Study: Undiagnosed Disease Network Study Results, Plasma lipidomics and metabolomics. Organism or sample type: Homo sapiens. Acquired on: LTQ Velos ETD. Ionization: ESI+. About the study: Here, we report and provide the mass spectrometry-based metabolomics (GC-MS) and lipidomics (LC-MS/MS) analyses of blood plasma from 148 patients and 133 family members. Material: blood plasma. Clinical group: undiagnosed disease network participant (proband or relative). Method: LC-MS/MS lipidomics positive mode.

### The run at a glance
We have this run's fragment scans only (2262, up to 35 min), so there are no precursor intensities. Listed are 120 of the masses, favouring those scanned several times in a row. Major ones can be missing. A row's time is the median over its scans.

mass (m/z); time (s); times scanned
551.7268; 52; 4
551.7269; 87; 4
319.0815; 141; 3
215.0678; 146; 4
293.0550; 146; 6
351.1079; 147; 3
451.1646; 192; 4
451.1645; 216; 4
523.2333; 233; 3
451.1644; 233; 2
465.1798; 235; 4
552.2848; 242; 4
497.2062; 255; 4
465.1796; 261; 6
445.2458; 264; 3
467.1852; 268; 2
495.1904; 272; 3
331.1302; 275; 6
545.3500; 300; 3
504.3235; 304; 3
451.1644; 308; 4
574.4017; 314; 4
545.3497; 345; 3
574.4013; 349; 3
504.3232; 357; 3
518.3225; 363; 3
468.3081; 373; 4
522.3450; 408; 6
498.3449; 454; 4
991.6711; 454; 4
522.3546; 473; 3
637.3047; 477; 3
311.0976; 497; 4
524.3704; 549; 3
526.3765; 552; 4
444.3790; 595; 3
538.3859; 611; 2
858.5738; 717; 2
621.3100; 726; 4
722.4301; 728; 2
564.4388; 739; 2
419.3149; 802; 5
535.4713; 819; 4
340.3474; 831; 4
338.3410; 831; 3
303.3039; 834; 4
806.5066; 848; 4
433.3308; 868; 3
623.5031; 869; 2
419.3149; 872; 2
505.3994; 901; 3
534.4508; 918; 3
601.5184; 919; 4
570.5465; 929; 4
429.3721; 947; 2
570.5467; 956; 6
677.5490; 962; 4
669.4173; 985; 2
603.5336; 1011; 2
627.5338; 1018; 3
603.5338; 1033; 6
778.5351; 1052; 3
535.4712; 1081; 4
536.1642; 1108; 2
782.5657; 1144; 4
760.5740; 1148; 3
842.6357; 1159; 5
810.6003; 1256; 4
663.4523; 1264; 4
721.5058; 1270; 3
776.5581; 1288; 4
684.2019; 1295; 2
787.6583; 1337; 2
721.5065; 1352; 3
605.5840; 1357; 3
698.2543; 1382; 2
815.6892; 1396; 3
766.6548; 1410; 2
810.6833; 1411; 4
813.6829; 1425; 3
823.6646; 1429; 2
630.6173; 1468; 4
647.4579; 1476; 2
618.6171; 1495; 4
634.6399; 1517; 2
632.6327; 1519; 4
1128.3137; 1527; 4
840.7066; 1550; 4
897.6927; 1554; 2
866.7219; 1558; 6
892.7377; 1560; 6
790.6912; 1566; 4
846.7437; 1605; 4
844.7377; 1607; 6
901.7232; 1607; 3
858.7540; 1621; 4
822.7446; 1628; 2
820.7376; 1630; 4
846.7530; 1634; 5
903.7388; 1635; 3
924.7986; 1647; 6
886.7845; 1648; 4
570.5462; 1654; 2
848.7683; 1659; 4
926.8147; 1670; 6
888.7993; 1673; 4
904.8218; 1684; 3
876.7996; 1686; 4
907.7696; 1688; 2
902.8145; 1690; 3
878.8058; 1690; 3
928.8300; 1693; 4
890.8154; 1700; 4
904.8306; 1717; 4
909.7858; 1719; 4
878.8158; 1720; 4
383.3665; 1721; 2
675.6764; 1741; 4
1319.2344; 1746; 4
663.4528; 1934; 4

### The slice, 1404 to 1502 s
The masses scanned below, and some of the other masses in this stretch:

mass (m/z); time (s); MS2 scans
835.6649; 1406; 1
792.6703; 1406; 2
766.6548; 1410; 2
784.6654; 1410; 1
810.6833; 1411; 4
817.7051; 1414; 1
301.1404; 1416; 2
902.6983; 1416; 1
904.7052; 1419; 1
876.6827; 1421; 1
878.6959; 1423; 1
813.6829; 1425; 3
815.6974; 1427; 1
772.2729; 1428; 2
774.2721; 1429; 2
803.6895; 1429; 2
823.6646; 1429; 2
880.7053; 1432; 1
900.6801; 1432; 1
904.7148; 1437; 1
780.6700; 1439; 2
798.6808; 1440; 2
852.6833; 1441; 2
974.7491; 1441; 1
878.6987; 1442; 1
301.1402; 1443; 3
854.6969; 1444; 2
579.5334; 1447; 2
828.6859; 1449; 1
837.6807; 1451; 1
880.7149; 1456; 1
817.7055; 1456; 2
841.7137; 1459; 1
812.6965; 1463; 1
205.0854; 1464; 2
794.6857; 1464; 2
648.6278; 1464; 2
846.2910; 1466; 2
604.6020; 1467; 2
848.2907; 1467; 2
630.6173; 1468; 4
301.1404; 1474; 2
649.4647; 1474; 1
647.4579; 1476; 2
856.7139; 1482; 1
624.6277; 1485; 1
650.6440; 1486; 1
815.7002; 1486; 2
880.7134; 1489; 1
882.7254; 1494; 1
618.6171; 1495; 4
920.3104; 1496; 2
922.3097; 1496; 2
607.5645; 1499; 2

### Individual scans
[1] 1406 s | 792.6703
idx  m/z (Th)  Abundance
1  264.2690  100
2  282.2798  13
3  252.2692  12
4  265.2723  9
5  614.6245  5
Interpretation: Likely the lipid HexCer 42:2;O2 (C48H91NO8, [M+H-H2O]+). (p = 0.82).
Peak assignments: 252.2692 C17H34N+ | 264.2690 C18H34N+ | 282.2798 C18H36NO+ | 614.6245 C42H80NO+ (loss of C6H10O6)

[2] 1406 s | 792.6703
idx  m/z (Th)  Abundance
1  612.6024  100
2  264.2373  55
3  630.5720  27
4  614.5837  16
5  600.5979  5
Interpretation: Tentative composition C48H90NO7+.

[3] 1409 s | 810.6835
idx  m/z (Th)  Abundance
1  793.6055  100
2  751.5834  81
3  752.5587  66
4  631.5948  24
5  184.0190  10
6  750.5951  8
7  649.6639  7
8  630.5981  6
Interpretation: Tentative composition C48H92NO8+. A better scan would help confirm this. Much of the strong signal is not assigned to this ion.

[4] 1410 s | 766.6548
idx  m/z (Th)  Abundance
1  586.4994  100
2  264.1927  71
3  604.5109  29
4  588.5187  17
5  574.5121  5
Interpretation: The ion is C46H88NO7+. A better scan would help confirm this.

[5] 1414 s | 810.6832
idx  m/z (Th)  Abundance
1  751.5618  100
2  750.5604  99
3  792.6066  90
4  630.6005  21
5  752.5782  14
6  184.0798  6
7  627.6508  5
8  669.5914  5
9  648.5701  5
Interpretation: Tentative composition C48H92NO8+. A better scan would help confirm this. Much of the strong signal is not assigned to this ion.

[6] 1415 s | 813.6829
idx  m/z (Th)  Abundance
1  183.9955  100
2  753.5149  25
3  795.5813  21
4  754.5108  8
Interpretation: Tentative composition C47H94N2O6P+.

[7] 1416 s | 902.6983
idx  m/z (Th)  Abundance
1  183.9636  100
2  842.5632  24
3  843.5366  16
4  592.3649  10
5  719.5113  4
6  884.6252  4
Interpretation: Likely the lipid PC O-46:7 (C54H96NO7P, [M+H]+). A better scan would help confirm this. (p = 0.75).
Peak assignments: 183.9636 C2H3NO7P+

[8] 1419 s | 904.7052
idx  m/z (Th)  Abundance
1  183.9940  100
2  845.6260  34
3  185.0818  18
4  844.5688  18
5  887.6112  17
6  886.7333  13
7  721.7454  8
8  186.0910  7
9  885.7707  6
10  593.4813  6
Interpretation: Tentatively the lipid PC O-46:7 (C54H96NO7P, [M+H]+). What was isolated is the M+2 isotope of that ion. (p = 0.59)

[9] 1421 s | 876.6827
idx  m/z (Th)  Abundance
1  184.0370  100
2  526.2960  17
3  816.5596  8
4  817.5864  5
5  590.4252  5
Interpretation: Likely the lipid PC O-44:6 (C52H94NO7P, [M+H]+). A better scan would help confirm this. (p = 0.71).
Peak assignments: 184.0370 C4H11NO5P+

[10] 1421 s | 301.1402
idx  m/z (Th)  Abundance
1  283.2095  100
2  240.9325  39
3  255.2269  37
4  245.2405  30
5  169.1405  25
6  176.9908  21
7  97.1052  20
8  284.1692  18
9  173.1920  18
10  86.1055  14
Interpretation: The ion is C16H22NaO4+. This ion alone may not settle the call.

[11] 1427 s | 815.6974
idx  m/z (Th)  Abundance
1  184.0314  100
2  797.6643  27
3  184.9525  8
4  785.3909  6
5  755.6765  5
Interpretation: Tentative composition C47H96N2O6P+. (p = 0.56).
Peak assignments: 755.6765 C45H92N2O4P+ (loss of C2H4O2)

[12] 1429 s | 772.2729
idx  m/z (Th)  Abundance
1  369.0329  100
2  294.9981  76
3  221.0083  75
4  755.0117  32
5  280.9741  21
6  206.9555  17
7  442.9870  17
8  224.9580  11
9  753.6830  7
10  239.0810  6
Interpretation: Likely siloxane background ion. A better scan would help confirm this. (p = 0.93)

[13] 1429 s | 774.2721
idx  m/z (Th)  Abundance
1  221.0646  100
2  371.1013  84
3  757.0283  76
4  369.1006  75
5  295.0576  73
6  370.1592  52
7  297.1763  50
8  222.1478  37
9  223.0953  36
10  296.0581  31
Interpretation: Likely siloxane background ion. A better scan would help confirm this. (p = 0.93)

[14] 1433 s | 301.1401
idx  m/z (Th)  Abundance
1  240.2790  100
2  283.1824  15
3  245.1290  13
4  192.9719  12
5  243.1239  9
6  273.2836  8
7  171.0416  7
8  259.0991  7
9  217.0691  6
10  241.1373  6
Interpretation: The ion is C16H22NaO4+. This ion alone may not settle the call.

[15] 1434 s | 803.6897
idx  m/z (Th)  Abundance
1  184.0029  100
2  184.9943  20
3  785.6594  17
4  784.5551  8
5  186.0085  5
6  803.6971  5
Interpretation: Tentative composition C46H94N2O6P+. What was isolated is the M+2 isotope of that ion.

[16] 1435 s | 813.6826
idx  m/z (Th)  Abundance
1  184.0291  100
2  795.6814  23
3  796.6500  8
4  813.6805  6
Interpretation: Likely formula C47H93N2O6P ([M+H]+, ion C47H94N2O6P+). A better scan would help confirm this. (p = 0.79).
Peak assignments: 184.0291 C8H9O3P+• | 813.6805 C47H94N2O6P+ (precursor)

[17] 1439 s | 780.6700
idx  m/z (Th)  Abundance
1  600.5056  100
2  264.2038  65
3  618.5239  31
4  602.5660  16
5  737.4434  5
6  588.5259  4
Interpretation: The ion is C47H90NO7+. A better scan would help confirm this. Much of the strong signal is not assigned to this ion.

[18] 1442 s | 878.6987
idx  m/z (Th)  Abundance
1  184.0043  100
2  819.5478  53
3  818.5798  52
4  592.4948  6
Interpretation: Tentative composition C52H97NO7P+. A better scan would help confirm this.

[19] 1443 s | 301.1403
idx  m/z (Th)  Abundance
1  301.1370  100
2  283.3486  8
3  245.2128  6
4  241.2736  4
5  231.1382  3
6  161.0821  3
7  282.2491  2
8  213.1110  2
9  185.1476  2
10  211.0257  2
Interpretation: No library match. No formula scored well. By mass alone: 161.0821 C8H9N4+.

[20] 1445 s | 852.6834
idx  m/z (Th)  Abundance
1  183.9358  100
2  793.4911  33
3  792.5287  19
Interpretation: Tentative composition C50H95NO7P+. A better scan would help confirm this.

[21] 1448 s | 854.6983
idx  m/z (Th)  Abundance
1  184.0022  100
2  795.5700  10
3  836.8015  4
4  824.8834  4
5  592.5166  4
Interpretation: Tentative composition C50H97NO7P+. A better scan would help confirm this.

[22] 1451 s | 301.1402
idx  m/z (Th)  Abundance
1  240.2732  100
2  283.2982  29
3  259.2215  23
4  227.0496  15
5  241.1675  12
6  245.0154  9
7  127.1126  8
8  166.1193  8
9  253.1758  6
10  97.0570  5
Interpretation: The ion is C16H22NaO4+. This ion alone may not settle the call.

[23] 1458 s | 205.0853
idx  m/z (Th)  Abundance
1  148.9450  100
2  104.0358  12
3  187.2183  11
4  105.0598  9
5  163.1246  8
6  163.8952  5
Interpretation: Tentative composition C12H13O3+. A better scan would help confirm this. Much of the strong signal is not assigned to this ion.

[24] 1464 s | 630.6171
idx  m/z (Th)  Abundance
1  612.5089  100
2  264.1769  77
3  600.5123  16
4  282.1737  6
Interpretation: The ion is C42H80NO2+. A better scan would help confirm this. Much of the strong signal is not assigned to this ion.

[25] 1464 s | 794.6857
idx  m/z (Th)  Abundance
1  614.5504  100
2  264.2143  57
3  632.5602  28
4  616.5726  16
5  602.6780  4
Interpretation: Likely formula C48H93NO8 ([M+H-H2O]+, ion C48H92NO7+). (p = 0.92). Class: Sphingolipids. A better scan would help confirm this.
Peak assignments: 632.5602 C40H74NO4+ (loss of C8H18O3)

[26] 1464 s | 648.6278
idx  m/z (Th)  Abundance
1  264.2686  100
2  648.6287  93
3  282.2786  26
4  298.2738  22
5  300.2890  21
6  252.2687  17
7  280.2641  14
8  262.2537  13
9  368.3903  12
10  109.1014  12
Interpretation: Level 3: Cer 18:1;O2/24:1 | C42H81NO3 | [M+H]+.
Peak assignments: 109.1014 C8H13+ | 252.2687 C17H34N+ | 262.2537 C18H32N+ | 264.2686 C18H34N+ | 280.2641 C18H34NO+ | 282.2786 C18H36NO+ | 298.2738 C18H36NO2+ | 300.2890 C18H38NO2+ | 648.6287 C42H82NO3+ (precursor)

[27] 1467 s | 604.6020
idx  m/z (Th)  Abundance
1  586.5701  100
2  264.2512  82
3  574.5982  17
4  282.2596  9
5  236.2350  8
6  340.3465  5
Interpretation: Likely the lipid Cer 40:1;O2 (C40H79NO3, [M+H-H2O]+). A better scan would help confirm this. (p = 0.71).
Peak assignments: 586.5701 C40H74O2+•

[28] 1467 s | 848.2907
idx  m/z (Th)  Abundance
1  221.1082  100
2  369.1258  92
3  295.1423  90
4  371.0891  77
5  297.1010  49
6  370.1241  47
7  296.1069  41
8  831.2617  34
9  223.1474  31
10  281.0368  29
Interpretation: Likely siloxane background ion. A better scan would help confirm this. (p = 0.93)

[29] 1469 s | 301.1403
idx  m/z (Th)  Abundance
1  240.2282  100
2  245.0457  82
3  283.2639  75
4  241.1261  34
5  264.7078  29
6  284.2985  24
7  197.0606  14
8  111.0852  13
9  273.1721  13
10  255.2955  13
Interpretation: The ion is C16H22NaO4+. This ion alone may not settle the call.

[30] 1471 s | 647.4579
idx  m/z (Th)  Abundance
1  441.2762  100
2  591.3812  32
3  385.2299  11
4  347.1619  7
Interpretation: The ion is C42H64O3P+. A better scan would help confirm this.

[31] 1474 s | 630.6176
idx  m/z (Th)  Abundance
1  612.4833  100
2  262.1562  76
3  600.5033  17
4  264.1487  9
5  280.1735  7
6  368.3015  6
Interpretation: Elutes with scan 26, and the two masses fit one molecule, C42H81NO3, as [M+H]+ there and [M+H-H2O]+ here. So this ion is probably C42H80NO2+.

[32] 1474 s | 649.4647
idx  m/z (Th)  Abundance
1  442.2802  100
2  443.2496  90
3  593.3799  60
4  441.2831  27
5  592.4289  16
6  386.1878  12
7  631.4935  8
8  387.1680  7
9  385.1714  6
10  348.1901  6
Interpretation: Tentative composition C42H64O3P+. What was isolated is the M+2 isotope of that ion.

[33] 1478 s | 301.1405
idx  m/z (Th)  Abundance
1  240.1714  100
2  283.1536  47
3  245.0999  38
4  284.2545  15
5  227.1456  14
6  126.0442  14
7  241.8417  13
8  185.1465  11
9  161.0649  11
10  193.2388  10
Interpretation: Tentative composition C16H22NaO4+. A better scan would help confirm this.

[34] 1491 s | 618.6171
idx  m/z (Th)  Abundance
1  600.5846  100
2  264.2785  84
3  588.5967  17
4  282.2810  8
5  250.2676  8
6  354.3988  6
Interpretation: Tentatively the lipid Cer 41:1;O2 (C41H81NO3, [M+H-H2O]+). Much of the strong signal is not assigned to this ion.

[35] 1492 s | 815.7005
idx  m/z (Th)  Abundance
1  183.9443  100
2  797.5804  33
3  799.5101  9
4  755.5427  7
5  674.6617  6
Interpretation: The ion is C47H96N2O6P+. A better scan would help confirm this. Much of the strong signal is not assigned to this ion.

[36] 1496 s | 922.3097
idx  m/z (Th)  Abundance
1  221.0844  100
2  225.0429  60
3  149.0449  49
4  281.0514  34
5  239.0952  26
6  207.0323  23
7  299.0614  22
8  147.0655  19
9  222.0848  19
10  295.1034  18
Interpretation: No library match. No formula scored well. By mass alone: 149.0449 C5H9O5+, 147.0655 C6H11O4+.

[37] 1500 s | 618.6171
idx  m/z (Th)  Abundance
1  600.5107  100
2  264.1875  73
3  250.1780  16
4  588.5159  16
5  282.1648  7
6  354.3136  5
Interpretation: The ion is C41H80NO2+. A better scan would help confirm this. Much of the strong signal is not assigned to this ion.

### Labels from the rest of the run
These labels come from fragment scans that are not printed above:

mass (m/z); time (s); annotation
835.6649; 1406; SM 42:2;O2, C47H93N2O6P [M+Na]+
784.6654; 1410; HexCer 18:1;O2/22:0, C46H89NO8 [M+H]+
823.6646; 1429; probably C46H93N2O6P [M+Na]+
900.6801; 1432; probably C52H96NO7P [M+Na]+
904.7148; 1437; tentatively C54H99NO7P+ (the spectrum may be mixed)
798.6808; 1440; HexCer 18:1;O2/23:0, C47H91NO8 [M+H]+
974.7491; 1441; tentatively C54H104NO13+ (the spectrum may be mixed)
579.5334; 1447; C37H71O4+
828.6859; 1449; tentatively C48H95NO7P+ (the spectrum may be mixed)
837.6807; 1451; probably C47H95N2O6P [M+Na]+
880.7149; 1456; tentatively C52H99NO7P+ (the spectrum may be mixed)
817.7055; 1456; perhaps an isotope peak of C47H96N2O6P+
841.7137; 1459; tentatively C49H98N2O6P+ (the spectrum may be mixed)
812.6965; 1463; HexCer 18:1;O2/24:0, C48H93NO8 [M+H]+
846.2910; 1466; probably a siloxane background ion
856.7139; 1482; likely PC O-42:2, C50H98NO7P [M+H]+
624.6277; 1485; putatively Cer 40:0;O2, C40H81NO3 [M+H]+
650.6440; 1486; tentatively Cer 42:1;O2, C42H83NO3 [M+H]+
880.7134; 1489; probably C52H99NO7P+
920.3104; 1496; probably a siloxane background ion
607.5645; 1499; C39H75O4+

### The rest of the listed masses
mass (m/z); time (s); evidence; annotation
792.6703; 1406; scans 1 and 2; likely HexCer 42:2;O2, C48H91NO8 [M+H-H2O]+
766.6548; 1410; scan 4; probably C46H88NO7+
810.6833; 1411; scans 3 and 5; tentatively C48H92NO8+ (the spectrum may be mixed)
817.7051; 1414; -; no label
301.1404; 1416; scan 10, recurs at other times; probably C16H22NaO4+ (perhaps background, or a peak's tail)
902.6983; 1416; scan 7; likely PC O-46:7, C54H96NO7P [M+H]+
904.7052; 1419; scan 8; perhaps an isotope peak of C54H97NO7P+
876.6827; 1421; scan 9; likely PC O-44:6, C52H94NO7P [M+H]+
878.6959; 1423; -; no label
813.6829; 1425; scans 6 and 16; probably C47H93N2O6P [M+H]+
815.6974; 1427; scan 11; tentatively C47H96N2O6P+
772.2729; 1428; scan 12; probably a siloxane background ion
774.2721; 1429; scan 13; probably a siloxane background ion
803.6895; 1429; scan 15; perhaps an isotope peak of C46H94N2O6P+
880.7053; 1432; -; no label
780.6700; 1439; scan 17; probably C47H90NO7+ (the spectrum may be mixed)
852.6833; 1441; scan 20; tentatively C50H95NO7P+
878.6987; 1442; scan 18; tentatively C52H97NO7P+
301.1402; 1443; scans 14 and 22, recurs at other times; probably C16H22NaO4+ (perhaps background, or a peak's tail)
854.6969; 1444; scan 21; tentatively C50H97NO7P+
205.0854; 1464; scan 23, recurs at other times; tentatively C12H13O3+ (the spectrum may be mixed) (perhaps background, or a peak's tail)
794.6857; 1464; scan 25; probably C48H93NO8 [M+H-H2O]+
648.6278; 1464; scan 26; Cer 18:1;O2/24:1, C42H81NO3 [M+H]+
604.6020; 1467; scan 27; likely Cer 40:1;O2, C40H79NO3 [M+H-H2O]+
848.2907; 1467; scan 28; probably a siloxane background ion
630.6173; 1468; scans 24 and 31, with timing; probably [M+H-H2O]+ of the molecule that gives 648.6278 (Cer 18:1;O2/24:1)
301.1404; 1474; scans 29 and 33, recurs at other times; probably C16H22NaO4+ (perhaps background, or a peak's tail)
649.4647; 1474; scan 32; perhaps an isotope peak of C42H64O3P+
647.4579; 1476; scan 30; probably C42H64O3P+
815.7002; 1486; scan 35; probably C47H96N2O6P+ (the spectrum may be mixed)
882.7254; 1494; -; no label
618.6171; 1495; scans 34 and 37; tentatively Cer 41:1;O2, C41H81NO3 [M+H-H2O]+ (the spectrum may be mixed)
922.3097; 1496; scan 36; no label

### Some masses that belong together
- At 1464 s, 2 masses probably come from one molecule, Cer 18:1;O2/24:1 (C42H81NO3): 648.6278 [M+H]+ and 630.6173 [M+H-H2O]+.